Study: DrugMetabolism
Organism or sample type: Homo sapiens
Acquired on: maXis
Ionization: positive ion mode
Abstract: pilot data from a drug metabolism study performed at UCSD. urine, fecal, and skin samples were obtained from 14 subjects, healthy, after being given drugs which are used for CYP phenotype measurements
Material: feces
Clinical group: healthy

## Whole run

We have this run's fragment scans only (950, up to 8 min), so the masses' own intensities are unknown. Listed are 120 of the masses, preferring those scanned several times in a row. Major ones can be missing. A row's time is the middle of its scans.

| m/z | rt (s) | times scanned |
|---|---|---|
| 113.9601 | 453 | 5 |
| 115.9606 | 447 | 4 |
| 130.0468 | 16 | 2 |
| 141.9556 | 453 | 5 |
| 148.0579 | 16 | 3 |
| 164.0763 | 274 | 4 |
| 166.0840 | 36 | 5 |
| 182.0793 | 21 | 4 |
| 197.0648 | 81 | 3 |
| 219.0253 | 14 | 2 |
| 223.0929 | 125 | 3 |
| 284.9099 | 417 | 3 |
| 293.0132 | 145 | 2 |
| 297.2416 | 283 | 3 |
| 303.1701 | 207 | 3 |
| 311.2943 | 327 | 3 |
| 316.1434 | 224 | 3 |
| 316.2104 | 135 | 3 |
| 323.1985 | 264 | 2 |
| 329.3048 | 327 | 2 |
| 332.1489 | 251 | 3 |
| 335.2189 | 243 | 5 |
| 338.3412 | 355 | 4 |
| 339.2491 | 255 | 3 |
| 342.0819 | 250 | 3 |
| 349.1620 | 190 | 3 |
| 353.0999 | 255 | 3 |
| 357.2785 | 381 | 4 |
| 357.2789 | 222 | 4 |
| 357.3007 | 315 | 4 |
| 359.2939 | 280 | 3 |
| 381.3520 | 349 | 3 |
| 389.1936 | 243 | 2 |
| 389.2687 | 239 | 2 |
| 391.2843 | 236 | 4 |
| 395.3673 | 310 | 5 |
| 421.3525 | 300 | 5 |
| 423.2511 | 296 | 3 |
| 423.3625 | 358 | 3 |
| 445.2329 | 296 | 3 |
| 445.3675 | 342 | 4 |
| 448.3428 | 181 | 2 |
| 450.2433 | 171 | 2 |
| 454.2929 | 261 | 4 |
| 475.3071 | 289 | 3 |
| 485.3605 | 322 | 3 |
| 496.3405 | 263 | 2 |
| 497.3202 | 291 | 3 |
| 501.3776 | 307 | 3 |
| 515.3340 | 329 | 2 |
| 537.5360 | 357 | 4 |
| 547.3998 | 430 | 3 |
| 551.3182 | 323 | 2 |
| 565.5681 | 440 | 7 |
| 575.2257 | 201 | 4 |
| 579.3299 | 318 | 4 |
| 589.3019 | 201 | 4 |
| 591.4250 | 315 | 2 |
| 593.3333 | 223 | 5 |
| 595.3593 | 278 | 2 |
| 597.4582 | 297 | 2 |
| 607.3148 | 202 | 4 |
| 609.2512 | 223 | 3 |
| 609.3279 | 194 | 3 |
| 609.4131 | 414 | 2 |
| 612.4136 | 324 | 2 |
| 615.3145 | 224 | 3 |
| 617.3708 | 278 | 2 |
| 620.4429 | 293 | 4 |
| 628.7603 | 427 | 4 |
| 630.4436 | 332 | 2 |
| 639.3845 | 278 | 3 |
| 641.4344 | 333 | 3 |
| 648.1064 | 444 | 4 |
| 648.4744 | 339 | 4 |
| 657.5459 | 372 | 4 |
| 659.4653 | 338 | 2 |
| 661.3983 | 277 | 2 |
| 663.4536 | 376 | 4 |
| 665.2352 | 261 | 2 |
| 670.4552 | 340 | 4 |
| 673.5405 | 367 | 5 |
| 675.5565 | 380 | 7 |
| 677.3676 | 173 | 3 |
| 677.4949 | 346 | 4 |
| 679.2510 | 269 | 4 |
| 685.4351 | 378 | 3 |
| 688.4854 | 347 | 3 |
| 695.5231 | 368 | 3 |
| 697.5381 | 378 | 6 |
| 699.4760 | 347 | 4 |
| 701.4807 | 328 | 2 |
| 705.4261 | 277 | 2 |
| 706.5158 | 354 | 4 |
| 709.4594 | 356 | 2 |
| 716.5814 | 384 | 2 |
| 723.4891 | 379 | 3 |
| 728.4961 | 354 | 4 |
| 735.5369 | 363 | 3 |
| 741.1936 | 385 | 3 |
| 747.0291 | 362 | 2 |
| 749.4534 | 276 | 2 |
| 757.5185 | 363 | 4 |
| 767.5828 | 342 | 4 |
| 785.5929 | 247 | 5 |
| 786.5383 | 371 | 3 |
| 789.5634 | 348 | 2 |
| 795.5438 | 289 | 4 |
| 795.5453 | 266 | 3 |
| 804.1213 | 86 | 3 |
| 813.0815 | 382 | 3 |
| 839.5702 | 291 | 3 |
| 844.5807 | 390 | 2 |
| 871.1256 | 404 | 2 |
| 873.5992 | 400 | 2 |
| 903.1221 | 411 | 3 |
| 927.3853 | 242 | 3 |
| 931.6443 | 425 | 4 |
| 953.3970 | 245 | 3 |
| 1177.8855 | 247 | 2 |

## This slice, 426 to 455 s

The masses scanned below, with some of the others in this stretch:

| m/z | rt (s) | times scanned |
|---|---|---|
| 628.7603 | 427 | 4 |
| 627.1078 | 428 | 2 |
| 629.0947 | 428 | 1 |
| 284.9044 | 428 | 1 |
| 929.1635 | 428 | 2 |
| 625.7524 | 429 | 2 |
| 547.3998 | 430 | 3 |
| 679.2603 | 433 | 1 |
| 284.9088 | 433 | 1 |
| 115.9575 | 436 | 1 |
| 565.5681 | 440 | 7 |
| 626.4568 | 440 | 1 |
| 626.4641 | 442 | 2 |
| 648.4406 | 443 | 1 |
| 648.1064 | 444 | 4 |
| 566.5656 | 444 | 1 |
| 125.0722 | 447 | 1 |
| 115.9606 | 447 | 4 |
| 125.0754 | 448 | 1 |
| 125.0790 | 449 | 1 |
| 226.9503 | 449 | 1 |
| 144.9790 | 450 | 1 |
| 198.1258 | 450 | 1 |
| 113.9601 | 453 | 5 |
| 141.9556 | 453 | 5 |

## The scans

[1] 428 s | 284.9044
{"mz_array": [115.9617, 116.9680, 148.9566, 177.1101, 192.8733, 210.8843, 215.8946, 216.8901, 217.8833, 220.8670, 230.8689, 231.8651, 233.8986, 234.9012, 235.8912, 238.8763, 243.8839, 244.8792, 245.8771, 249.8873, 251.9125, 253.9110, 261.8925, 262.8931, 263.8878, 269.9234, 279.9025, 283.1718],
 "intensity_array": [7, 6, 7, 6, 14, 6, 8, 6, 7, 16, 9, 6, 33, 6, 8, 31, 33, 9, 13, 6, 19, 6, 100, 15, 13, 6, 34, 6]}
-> Reads as inorganic or metal-containing ion. (p = 0.80)

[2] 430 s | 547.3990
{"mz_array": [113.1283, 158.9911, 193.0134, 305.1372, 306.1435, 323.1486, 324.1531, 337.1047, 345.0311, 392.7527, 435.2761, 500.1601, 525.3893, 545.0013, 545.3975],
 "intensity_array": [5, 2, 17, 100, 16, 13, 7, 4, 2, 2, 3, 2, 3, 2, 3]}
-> Likely formula C33H54O6 ([M+H]+, ion C33H55O6+). (p = 0.94). Likely class: Benzene and substituted derivatives.
Annotated peaks: m/z 193.0134 C9H5O5+; m/z 305.1372 C17H21O5+; m/z 323.1486 C17H23O6+

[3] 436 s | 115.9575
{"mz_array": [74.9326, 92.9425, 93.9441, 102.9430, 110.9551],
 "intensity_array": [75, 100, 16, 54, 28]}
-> Reads as inorganic or metal-containing ion. (p = 0.80)

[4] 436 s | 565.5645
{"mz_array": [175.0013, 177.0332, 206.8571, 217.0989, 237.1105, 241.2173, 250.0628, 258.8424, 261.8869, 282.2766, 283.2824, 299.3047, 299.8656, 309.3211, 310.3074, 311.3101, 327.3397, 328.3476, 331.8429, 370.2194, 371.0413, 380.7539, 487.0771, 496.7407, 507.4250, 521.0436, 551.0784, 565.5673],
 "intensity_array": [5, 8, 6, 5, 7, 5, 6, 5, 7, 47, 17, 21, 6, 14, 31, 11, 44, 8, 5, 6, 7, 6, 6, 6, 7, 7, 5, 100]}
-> Composition C36H73N2O2+; not identified further. A better scan would help confirm this.

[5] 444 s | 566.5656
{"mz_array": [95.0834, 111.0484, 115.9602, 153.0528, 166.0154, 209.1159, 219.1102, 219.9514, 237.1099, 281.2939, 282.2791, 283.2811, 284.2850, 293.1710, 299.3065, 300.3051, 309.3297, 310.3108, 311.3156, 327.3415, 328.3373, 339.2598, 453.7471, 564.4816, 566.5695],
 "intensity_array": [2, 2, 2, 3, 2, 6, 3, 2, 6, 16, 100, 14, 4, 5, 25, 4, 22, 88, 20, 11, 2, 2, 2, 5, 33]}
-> Tentatively N-[2-(hexadecanoylamino)ethyl]octadecanamide, CCCCCCCCCCCCCCCCCC(=O)NCCNC(=O)CCCCCCCCCCCCCCC or a related isomer (C36H72N2O2, [M+H]+). What was isolated is the M+1 isotope of that ion. (p = 0.55)

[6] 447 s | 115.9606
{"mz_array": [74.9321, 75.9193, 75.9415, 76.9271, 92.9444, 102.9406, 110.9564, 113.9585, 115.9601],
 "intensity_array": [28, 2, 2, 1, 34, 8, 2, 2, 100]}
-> Reads as inorganic or metal-containing ion. (p = 0.80)

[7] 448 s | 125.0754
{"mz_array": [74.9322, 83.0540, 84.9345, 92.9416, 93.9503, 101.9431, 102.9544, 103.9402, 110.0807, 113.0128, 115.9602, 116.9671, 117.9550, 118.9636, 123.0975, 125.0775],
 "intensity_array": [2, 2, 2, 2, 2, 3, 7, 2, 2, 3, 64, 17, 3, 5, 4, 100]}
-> Reads as inorganic or metal-containing ion. (p = 0.80)

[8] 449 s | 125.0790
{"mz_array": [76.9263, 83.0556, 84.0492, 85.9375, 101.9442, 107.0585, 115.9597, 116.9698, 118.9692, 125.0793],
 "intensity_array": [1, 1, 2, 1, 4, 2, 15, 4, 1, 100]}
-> Reads as inorganic or metal-containing ion. (p = 0.80)

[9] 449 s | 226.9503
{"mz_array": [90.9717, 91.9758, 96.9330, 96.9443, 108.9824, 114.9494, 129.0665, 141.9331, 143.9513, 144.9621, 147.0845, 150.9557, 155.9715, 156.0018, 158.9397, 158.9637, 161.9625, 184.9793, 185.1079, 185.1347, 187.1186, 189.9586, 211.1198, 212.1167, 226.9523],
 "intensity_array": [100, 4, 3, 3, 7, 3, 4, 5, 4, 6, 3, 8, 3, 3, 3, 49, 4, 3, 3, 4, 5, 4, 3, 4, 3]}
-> Reads as salt cluster ion. A better scan would help confirm this. (p = 0.95)

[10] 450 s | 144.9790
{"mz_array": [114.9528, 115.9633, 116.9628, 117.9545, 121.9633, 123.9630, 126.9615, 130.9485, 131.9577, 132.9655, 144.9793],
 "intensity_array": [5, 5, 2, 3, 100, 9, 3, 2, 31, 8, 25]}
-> Reads as inorganic or metal-containing ion. (p = 0.80)

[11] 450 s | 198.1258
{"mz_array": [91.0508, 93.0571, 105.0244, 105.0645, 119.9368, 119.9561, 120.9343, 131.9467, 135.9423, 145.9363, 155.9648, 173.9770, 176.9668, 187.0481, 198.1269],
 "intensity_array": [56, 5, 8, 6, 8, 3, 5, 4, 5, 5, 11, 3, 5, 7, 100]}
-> Composition C14H16N+; not identified further. A better scan would help confirm this.

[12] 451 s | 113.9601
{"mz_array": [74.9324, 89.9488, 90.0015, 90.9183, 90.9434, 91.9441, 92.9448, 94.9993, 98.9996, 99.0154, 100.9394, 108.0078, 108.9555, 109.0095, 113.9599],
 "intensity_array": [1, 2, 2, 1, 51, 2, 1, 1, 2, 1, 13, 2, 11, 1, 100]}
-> Reads as inorganic or metal-containing ion. (p = 0.80)

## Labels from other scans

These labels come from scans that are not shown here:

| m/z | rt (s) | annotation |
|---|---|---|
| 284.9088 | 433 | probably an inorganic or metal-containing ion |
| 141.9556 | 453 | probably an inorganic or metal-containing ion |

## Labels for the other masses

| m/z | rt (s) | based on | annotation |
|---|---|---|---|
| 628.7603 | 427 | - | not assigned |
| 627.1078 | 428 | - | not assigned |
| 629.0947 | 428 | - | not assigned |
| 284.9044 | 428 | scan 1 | probably an inorganic or metal-containing ion |
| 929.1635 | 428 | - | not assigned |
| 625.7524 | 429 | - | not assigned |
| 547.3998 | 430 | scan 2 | probably C33H54O6 [M+H]+ |
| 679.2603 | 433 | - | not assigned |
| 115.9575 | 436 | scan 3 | probably an inorganic or metal-containing ion |
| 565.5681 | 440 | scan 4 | probably C36H73N2O2+ |
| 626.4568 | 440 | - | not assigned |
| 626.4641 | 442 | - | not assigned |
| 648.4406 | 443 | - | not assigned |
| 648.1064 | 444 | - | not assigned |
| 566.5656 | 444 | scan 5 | perhaps an isotope peak of C36H73N2O2+ |
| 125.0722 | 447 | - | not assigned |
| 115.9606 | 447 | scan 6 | probably an inorganic or metal-containing ion |
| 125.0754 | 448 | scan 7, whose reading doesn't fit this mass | not assigned |
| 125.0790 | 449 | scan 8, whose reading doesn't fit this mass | not assigned |
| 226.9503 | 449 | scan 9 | probably a salt cluster ion |
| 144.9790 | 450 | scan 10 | probably an inorganic or metal-containing ion |
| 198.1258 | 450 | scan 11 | probably C14H16N+ |
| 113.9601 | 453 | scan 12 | probably an inorganic or metal-containing ion |